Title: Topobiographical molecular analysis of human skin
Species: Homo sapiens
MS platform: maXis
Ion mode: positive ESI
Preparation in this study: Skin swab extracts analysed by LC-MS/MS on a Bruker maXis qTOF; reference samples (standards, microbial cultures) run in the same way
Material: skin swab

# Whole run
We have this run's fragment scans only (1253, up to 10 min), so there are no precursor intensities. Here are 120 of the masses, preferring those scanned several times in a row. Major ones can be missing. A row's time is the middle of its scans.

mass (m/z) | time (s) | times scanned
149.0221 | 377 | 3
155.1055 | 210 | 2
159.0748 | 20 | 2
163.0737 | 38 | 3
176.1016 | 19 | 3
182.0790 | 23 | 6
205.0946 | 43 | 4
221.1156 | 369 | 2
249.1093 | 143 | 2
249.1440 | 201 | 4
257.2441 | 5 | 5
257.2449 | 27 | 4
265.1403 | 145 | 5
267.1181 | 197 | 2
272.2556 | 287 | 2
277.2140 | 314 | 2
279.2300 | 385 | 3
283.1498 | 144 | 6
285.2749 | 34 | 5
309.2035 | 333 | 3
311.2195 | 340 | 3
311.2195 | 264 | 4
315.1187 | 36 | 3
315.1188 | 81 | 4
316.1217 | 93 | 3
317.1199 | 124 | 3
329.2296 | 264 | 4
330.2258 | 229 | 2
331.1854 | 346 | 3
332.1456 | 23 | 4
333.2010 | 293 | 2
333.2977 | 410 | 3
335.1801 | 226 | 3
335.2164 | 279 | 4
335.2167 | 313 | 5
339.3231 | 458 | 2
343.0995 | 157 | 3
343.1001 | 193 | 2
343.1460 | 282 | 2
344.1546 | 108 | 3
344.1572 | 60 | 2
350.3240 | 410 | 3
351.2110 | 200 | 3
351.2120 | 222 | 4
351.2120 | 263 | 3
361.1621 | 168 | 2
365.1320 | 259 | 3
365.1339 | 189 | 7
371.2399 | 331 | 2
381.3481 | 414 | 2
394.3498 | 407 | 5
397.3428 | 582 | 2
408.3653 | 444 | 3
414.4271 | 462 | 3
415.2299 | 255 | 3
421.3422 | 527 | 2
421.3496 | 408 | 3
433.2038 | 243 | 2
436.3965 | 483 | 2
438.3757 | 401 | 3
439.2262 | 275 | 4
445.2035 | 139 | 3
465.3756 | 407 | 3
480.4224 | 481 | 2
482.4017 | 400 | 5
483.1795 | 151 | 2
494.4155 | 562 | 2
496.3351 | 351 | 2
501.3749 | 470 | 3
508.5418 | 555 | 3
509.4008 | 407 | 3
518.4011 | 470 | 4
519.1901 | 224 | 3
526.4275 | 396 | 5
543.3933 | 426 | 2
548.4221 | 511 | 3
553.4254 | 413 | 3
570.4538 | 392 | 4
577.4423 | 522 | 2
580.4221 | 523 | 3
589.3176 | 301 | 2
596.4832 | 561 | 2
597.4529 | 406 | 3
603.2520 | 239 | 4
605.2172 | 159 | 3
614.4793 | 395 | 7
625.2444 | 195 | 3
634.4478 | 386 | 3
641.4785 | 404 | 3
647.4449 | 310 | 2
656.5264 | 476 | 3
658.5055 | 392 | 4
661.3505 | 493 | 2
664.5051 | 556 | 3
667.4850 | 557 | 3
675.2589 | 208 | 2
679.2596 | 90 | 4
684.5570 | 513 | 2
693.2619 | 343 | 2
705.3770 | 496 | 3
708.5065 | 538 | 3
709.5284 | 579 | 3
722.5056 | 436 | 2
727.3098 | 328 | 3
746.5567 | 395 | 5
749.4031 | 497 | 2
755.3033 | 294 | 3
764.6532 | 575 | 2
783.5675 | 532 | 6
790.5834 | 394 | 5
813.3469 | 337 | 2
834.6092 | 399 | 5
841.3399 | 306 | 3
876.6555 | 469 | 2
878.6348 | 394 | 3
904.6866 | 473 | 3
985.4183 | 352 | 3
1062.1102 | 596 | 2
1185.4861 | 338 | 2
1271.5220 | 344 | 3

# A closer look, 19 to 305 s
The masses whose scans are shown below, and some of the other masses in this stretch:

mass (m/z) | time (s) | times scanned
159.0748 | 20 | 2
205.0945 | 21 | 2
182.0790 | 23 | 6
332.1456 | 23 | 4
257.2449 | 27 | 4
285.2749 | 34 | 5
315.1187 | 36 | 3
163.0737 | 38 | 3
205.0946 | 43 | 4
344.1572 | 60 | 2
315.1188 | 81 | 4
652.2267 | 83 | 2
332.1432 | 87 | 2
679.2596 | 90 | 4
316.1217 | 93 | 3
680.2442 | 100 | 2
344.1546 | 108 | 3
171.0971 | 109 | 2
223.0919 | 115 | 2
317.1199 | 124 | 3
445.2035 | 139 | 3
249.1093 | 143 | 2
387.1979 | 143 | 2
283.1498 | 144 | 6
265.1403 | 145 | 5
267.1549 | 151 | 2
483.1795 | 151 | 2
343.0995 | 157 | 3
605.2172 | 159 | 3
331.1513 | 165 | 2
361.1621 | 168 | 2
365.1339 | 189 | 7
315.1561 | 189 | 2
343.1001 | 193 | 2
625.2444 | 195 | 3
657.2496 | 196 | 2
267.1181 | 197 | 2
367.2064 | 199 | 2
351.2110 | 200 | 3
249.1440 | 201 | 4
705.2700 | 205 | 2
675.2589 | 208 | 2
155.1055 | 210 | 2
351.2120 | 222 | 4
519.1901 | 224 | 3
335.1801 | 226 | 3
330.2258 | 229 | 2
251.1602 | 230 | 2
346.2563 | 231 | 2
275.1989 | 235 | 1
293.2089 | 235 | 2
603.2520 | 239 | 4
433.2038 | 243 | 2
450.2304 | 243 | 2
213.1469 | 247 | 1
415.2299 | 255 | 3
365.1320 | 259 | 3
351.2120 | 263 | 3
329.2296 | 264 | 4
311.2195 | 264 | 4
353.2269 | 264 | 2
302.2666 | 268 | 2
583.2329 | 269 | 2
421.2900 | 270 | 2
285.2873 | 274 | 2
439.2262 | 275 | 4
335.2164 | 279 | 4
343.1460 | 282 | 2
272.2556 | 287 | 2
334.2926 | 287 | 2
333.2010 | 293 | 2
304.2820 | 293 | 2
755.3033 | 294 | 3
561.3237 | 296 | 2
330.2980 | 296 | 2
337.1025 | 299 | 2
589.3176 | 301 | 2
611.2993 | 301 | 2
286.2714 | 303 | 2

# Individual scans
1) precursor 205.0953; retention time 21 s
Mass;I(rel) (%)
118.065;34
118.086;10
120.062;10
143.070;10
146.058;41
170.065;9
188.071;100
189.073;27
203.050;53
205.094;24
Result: The ion is C11H13N2O2+. Confidence 0.97.
Possible structures for C11H12N2O2 [M+H]+ (probability): Tryptophan, NC(Cc1c[nH]c2ccccc12)C(=O)O: 0.13; something else: 0.87
Fragment ions: 118.065 = C8H8N+ loss of C3H5NO2; 146.058 = C9H8NO+ loss of C2H5NO; 188.071 = C11H10NO2+ loss of NH3; 205.094 = precursor

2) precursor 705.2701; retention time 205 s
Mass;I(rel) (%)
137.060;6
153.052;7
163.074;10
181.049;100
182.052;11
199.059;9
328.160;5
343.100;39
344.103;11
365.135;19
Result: C35H45O15+; most likely C35H44O15 as [M+H]+. No structure assigned. Confidence 0.94.
Possible structures for C35H44O15 [M+H]+ (probability): COc1cc(CC(CO)C(CO)Cc2ccc(OC3OC(COC(=O)c4cc(OC)c(O)c(OC)c4)C(O)C(O)C3O)c(OC)c2)ccc1O (in silico): 0.16; something else: 0.84
Fragment ions: 137.060 = C8H9O2+; 163.074 = C10H11O2+; 181.049 = C9H9O4+; 199.059 = C9H11O5+; 343.100 = C15H19O9+; 365.135 = C22H21O5+

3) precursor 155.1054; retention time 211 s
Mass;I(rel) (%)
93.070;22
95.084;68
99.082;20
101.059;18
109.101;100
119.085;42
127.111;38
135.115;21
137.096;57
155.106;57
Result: C9H15O2+; most likely C9H14O2 as [M+H]+. No structure assigned. Confidence 0.95. Class: Lactones.
Possible structures for C9H14O2 [M+H]+ (probability): Octahydrocoumarin, trans-(-)-, O=C1CCC2CCCCC2O1: 0.33; 5-pent-1-enyloxolan-2-one, CCCC=CC1CCC(=O)O1: 0.18; 5-(3-methylbut-1-enyl)oxolan-2-one, CC(C)C=CC1CCC(=O)O1: 0.05; 5-(2,2-dimethylcyclopropyl)oxolan-2-one, CC1(C)CC1C1CCC(=O)O1: 0.03; something else: 0.41
Fragment ions: 93.070 = C7H9+ loss of C2H6O2; 95.084 = C7H11+ loss of C2H4O2; 101.059 = C5H9O2+ loss of C4H6; 109.101 = C8H13+ loss of CH2O2; 119.085 = C9H11+ loss of 2 H2O; 127.111 = C8H15O+ loss of CO; 137.096 = C9H13O+ loss of H2O; 155.106 = precursor

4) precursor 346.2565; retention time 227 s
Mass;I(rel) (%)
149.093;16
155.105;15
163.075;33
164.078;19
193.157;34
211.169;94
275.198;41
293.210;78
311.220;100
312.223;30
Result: C18H36NO5+; most likely C18H32O5 as [M+NH4]+. No structure assigned. Confidence 0.95.
Fragment ions: 155.105 = C9H15O2+ loss of C9H21NO3; 163.075 = C10H11O2+; 211.169 = C13H23O2+ loss of C5H13NO3; 275.198 = C18H27O2+; 293.210 = C18H29O3+ loss of 2 H2O + NH3; 311.220 = C18H31O4+ loss of H2O + NH3

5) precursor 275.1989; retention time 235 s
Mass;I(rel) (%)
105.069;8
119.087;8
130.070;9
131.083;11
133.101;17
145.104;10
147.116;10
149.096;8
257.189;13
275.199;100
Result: Ion formula probably C18H27O2+.

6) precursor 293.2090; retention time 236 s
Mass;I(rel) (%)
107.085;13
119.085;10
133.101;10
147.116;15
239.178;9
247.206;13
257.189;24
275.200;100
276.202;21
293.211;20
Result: Elutes with scan 4, and the two masses fit one molecule, C18H32O5, as [M+NH4]+ there and [M+H-2H2O]+ here. So this ion is probably C18H29O3+.
Possible structures for C18H28O3 [M+H]+ (probability): FA 18:4+1O, CCC=CCC1C(=O)C=CC1CCCCCCCC(=O)O: 0.22; 10-OPDA, CCC=CCC1C=CC(=O)C1CCCCCCCC(=O)O: 0.05; 12,13(S)-EOTrE, CCC=CCC1OC1=CC=CCCCCCCCC(=O)O: 0.04; something else: 0.69
Fragment ions: 107.085 = C8H11+ loss of C10H18O3; 119.085 = C9H11+ loss of C9H18O3; 133.101 = C10H13+ loss of C8H16O3; 147.116 = C11H15+ loss of C7H14O3; 239.178 = C18H23+ loss of 3 H2O; 247.206 = C17H27O+ loss of CH2O2; 257.189 = C18H25O+ loss of 2 H2O; 275.200 = C18H27O2+ loss of H2O; 293.211 = precursor

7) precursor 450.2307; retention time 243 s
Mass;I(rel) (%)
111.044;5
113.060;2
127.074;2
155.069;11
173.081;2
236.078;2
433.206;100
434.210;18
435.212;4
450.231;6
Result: Tentatively 1,4,7,14,17,20-hexaoxacyclohexacosane-8,13,21,26-tetrone, O=C1CCCCC(=O)OCCOCCOC(=O)CCCCC(=O)OCCOCCO1 (C20H32O10, [M+NH4]+). Confidence 0.53.
Possible structures for C20H32O10 [M+NH4]+ (probability): 1,4,7,14,17,20-hexaoxacyclohexacosane-8,13,21,26-tetrone, O=C1CCCCC(=O)OCCOCCOC(=O)CCCCC(=O)OCCOCCO1: 0.53; C1COC2COC3C(COC23)OCCOCCOC2COC3C(COC23)OCCO1: 0.09; something else: 0.38
Fragment ions: 111.044 = C6H7O2+; 155.069 = C8H11O3+; 433.206 = C20H33O10+ loss of NH3; 450.231 = precursor

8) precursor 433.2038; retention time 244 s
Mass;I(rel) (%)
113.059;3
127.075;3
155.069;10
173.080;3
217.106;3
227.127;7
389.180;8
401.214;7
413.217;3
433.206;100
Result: Elutes with scan 7, and the two masses fit one molecule, C20H32O10, as [M+NH4]+ there and [M+H]+ here. So this ion is probably C20H33O10+.
Possible structures for C20H32O10 [M+H]+ (probability): 1,4,7,14,17,20-hexaoxacyclohexacosane-8,13,21,26-tetrone, O=C1CCCCC(=O)OCCOCCOC(=O)CCCCC(=O)OCCOCCO1: 0.49; something else: 0.51
Fragment ions: 113.059 = C6H9O2+; 127.075 = C7H11O2+; 155.069 = C8H11O3+; 173.080 = C8H13O4+; 217.106 = C10H17O5+; 227.127 = C12H19O4+; 389.180 = C18H29O9+ loss of C2H4O; 433.206 = precursor

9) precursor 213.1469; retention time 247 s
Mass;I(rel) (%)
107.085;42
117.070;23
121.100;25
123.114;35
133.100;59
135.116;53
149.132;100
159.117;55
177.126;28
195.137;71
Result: C12H21O3+; most likely C12H20O3 as [M+H]+. No structure assigned. Confidence 0.79.
Possible structures (probability): Dodecanedioic acid, O=C(O)CCCCCCCCCCC(=O)O as [M+H-H2O]+: 0.17; oxacyclotridecane-2,9-dione, O=C1CCCCCCC(=O)OCCCC1 as [M+H]+: 0.05; something else: 0.78
Fragment ions: 107.085 = C8H11+ loss of C4H10O3; 117.070 = C9H9+; 121.100 = C9H13+ loss of C3H8O3; 123.114 = C9H15+ loss of C3H6O3; 133.100 = C10H13+; 135.116 = C10H15+ loss of C2H6O3; 149.132 = C11H17+ loss of CH2O2 + H2O; 159.117 = C12H15+ loss of 3 H2O; 177.126 = C12H17O+ loss of 2 H2O; 195.137 = C12H19O2+ loss of H2O

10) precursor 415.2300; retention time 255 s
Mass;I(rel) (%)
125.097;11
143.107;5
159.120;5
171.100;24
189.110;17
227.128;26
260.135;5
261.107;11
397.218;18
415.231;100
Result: Ion formula probably C21H35O8+. Another ion of the same compound would help confirm this. Confidence 0.63.
Fragment ions: 125.097 = C8H13O+; 143.107 = C8H15O2+; 171.100 = C9H15O3+; 189.110 = C9H17O4+; 227.128 = C12H19O4+ loss of C9H16O4; 397.218 = C21H33O7+ loss of H2O; 415.231 = precursor

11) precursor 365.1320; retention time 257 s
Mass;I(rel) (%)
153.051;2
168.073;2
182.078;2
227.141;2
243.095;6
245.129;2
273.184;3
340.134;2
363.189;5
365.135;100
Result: Ion formula probably C20H22NaO5+. Another ion of the same compound would help confirm this.

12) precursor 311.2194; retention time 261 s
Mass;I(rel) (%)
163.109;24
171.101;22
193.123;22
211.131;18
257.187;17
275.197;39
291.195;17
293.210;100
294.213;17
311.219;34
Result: Ion formula probably C18H31O4+. Confidence 0.59.
Fragment ions: 171.101 = C9H15O3+ loss of C9H16O; 193.123 = C12H17O2+ loss of C6H14O2; 211.131 = C12H19O3+ loss of C6H12O; 257.187 = C18H25O+ loss of 3 H2O; 275.197 = C18H27O2+ loss of 2 H2O; 293.210 = C18H29O3+ loss of H2O; 311.219 = precursor

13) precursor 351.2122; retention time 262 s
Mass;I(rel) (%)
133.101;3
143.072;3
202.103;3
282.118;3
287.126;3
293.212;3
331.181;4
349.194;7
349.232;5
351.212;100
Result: Ion formula probably C18H32NaO5+. Another ion of the same compound would help confirm this.

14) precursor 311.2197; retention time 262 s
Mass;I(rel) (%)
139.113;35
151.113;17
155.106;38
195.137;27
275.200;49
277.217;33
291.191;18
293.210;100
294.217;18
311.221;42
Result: Ion formula probably C18H31O4+. Confidence 0.83.
Fragment ions: 139.113 = C9H15O+ loss of C9H16O3; 151.113 = C10H15O+ loss of C8H16O3; 155.106 = C9H15O2+ loss of C9H16O2; 195.137 = C12H19O2+ loss of C6H12O2; 275.200 = C18H27O2+ loss of 2 H2O; 293.210 = C18H29O3+ loss of H2O; 311.221 = precursor

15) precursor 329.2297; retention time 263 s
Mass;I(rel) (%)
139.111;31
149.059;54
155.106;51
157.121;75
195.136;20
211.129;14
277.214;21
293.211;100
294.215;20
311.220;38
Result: Ion formula probably C18H33O5+. This scan alone may not settle the call. Confidence 0.74.
Fragment ions: 139.111 = C9H15O+ loss of C9H18O4; 149.059 = C9H9O2+; 155.106 = C9H15O2+ loss of C9H18O3; 157.121 = C9H17O2+ loss of C9H16O3; 195.136 = C12H19O2+ loss of C6H14O3; 211.129 = C12H19O3+ loss of C6H14O2; 293.211 = C18H29O3+ loss of 2 H2O; 311.220 = C18H31O4+ loss of H2O

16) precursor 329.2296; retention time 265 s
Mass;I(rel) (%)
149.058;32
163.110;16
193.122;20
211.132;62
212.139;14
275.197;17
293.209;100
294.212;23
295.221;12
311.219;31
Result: Ion formula probably C18H33O5+. Confidence 0.57.
Fragment ions: 149.058 = C9H9O2+; 163.110 = C11H15O+; 211.132 = C12H19O3+ loss of C6H14O2; 275.197 = C18H27O2+ loss of 3 H2O; 293.209 = C18H29O3+ loss of 2 H2O; 311.219 = C18H31O4+ loss of H2O

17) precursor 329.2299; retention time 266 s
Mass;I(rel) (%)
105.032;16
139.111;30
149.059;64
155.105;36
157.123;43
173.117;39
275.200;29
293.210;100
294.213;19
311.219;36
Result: The ion is C18H33O5+. Confidence 0.98.
Fragment ions: 105.032 = C7H5O+; 139.111 = C9H15O+ loss of C9H18O4; 149.059 = C9H9O2+; 155.105 = C9H15O2+ loss of C9H18O3; 157.123 = C9H17O2+ loss of C9H16O3; 173.117 = C9H17O3+ loss of C9H16O2; 275.200 = C18H27O2+ loss of 3 H2O; 293.210 = C18H29O3+ loss of 2 H2O; 311.219 = C18H31O4+ loss of H2O

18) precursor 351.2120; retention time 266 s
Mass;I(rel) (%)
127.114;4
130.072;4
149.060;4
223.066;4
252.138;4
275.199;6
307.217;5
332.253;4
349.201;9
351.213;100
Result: The ion is C18H32NaO5+. Another ion of the same compound would help confirm this.

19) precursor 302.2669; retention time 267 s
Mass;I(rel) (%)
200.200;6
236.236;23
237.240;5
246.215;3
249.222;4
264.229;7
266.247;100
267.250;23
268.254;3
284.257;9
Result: A weak lead: SPB 17:1;O3, C17H35NO3, [M+H]+. Confidence 0.66.
Fragment ions: 200.200 = C12H26NO+ loss of C5H10O2; 236.236 = C16H30N+; 266.247 = C17H32NO+ loss of 2 H2O; 284.257 = C17H34NO2+ loss of H2O

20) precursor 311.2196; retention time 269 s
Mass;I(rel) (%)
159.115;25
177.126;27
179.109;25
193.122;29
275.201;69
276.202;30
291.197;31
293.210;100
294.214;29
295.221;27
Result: Ion formula probably C18H31O4+. Confidence 0.77.
Fragment ions: 159.115 = C12H15+; 177.126 = C12H17O+ loss of C6H14O3; 193.122 = C12H17O2+ loss of C6H14O2; 275.201 = C18H27O2+ loss of 2 H2O; 293.210 = C18H29O3+ loss of H2O

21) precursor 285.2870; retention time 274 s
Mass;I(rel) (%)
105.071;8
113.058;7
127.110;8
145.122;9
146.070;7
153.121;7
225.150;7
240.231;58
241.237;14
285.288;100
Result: Ion formula probably C17H37N2O+. This scan alone may not settle the call.

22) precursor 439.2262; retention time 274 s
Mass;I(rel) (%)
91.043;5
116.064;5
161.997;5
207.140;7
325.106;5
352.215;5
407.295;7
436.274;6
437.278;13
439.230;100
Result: Ion formula probably C21H36NaO8+. Another ion of the same compound would help confirm this.

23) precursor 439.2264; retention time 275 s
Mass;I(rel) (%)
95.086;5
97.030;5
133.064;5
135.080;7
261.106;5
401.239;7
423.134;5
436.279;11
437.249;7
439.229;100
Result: Ion formula probably C21H36NaO8+. Another ion of the same compound would help confirm this.

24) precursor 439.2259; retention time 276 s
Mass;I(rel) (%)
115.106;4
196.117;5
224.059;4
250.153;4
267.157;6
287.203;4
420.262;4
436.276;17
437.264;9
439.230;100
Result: Ion formula probably C21H36NaO8+. Another ion of the same compound would help confirm this. Confidence 0.72.

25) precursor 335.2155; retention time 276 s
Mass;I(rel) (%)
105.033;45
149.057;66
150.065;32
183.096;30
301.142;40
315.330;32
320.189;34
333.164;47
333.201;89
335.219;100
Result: Ion formula probably C18H32NaO4+. Another ion of the same compound would help confirm this.

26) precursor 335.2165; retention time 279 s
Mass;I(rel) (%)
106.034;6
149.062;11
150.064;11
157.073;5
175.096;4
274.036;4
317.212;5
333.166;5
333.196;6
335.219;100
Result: Ion formula probably C18H32NaO4+. Another ion of the same compound would help confirm this.

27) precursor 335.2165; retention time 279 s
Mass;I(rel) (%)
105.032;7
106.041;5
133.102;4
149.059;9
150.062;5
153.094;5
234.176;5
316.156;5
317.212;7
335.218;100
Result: Ion formula probably C18H32NaO4+. Another ion of the same compound would help confirm this.

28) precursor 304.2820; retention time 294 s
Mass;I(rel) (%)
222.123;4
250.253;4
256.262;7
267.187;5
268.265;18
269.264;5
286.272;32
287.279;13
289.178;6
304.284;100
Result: Ion formula probably C17H38NO3+. This scan alone may not settle the call. Confidence 0.74.
Fragment ions: 250.253 = C17H32N+ loss of 3 H2O; 256.262 = C16H34NO+ loss of CH4O2; 268.265 = C17H34NO+ loss of 2 H2O; 286.272 = C17H36NO2+ loss of H2O; 304.284 = precursor

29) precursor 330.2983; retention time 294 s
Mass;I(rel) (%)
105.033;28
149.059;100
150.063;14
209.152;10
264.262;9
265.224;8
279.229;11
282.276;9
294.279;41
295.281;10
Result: Ion formula probably C19H40NO3+. This scan alone may not settle the call.

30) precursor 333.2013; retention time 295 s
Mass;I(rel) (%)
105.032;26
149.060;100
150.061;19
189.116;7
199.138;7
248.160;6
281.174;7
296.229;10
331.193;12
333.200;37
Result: Ion formula probably C18H30NaO4+. Another ion of the same compound would help confirm this. Confidence 0.87.
Fragment ions: 149.060 = C9H9O2+; 333.200 = precursor

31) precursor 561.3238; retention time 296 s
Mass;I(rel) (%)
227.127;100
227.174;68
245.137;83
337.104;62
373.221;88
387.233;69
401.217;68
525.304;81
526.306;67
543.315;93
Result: Ion formula probably C28H49O11+.
Fragment ions: 227.127 = C12H19O4+; 245.137 = C12H21O5+; 373.221 = C19H33O7+ loss of C9H16O4; 387.233 = C20H35O7+ loss of C8H14O4; 401.217 = C20H33O8+ loss of C8H16O3; 525.304 = C28H45O9+ loss of 2 H2O; 543.315 = C28H47O10+ loss of H2O

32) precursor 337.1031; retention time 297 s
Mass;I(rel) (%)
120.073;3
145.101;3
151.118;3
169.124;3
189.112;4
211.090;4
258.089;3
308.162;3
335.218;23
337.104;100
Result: Ion formula probably C18H18NaO5+. Another ion of the same compound would help confirm this.

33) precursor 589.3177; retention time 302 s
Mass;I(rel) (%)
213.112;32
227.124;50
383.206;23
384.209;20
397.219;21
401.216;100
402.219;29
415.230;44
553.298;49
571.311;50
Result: Ion formula probably C29H49O12+.
Fragment ions: 213.112 = C11H17O4+; 227.124 = C12H19O4+; 383.206 = C20H31O7+; 397.219 = C21H33O7+ loss of C8H16O5; 401.216 = C20H33O8+ loss of C9H16O4; 415.230 = C21H35O8+ loss of C8H14O4; 553.298 = C29H45O10+ loss of 2 H2O; 571.311 = C29H47O11+ loss of H2O

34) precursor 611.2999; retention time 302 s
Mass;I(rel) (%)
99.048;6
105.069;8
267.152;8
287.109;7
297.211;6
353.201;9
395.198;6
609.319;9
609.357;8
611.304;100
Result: The ion is C29H48NaO12+. Another ion of the same compound would help confirm this.

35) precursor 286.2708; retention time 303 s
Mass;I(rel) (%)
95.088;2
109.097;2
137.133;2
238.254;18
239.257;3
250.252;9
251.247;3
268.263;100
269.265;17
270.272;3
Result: C17H36NO2+; most likely C17H35NO2 as [M+H]+. No structure assigned. Confidence 0.96.
Fragment ions: 238.254 = C16H32N+ loss of CH4O2; 250.252 = C17H32N+ loss of 2 H2O; 268.263 = C17H34NO+ loss of H2O

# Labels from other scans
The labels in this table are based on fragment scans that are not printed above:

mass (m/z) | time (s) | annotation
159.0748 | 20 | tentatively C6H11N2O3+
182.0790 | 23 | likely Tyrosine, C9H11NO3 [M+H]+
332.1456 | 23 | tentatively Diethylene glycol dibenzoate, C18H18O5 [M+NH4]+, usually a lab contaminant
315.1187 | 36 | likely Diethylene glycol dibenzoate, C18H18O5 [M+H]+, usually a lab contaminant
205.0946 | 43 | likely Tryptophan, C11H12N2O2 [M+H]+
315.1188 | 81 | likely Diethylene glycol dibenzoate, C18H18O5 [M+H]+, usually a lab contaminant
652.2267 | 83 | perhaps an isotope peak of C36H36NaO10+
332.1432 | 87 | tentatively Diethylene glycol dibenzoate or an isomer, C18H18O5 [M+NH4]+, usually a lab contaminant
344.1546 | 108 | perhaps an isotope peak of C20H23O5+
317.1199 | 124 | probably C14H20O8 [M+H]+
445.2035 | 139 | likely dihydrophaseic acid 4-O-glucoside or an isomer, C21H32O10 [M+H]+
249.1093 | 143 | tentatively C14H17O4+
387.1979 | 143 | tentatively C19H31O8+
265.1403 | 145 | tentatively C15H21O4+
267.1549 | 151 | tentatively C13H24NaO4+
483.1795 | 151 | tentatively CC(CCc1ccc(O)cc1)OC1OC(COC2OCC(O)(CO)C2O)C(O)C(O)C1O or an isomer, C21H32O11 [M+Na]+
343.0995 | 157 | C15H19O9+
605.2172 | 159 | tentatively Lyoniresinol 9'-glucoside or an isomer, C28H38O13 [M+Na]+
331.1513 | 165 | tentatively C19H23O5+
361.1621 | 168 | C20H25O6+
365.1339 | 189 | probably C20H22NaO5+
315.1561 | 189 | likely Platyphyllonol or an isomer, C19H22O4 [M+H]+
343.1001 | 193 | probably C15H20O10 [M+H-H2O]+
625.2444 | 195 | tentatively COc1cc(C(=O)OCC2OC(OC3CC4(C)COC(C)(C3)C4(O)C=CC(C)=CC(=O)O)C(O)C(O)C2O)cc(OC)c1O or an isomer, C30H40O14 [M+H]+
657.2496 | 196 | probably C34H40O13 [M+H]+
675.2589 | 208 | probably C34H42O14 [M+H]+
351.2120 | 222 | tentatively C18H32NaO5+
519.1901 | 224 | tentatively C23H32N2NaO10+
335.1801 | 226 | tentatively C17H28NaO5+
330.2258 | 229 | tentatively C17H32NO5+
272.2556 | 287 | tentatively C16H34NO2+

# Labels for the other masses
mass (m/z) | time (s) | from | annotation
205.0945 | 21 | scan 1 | C11H13N2O2+
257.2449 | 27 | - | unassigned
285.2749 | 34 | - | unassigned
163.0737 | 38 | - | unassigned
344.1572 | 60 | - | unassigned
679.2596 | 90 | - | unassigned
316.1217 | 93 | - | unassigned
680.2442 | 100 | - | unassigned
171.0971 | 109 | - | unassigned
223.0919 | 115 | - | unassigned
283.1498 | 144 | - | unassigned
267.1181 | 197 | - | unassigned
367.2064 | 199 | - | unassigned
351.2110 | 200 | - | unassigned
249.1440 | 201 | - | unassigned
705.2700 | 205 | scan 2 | probably C35H44O15 [M+H]+
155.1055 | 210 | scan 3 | probably C9H14O2 [M+H]+
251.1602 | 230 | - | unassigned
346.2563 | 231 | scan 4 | probably C18H32O5 [M+NH4]+
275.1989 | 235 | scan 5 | tentatively C18H27O2+
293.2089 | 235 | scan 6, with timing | probably [M+H-2H2O]+ of the molecule that gives 346.2563 (C18H32O5)
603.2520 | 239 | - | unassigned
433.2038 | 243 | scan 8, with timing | probably [M+H]+ of the molecule that gives 450.2304 (C20H32O10), usually a lab contaminant
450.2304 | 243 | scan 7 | tentatively 1,4,7,14,17,20-hexaoxacyclohexacosane-8,13,21,26-tetrone, C20H32O10 [M+NH4]+, usually a lab contaminant
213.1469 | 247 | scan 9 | probably C12H20O3 [M+H]+
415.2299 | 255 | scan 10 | tentatively C21H35O8+
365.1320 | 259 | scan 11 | tentatively C20H22NaO5+
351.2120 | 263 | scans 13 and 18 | tentatively C18H32NaO5+
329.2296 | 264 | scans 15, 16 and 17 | tentatively C18H33O5+
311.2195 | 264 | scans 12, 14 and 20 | tentatively C18H31O4+
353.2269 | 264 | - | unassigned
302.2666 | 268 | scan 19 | tentatively SPB 17:1;O3, C17H35NO3 [M+H]+
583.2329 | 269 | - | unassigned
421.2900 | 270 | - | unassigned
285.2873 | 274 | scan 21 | tentatively C17H37N2O+
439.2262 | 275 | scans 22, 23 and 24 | tentatively C21H36NaO8+
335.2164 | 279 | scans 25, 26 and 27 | tentatively C18H32NaO4+
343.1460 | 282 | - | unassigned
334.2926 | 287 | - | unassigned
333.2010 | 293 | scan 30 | tentatively C18H30NaO4+
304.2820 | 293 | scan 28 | tentatively C17H38NO3+
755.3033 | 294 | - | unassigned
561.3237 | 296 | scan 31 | tentatively C28H49O11+
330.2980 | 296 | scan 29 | tentatively C19H40NO3+
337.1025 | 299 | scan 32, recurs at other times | tentatively C18H18NaO5+ (perhaps background, or a peak's tail)
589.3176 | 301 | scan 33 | tentatively C29H49O12+
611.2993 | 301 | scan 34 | probably C29H48NaO12+
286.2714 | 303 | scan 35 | probably C17H35NO2 [M+H]+

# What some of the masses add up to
- At 231 s, 2 masses probably come from one molecule, C18H32O5: 346.2563 [M+NH4]+ and 293.2089 [M+H-2H2O]+.
- At 243 s, 2 masses probably come from one molecule, tentatively 1,4,7,14,17,20-hexaoxacyclohexacosane-8,13,21,26-tetrone (C20H32O10), usually a lab contaminant: 450.2304 [M+NH4]+ and 433.2038 [M+H]+.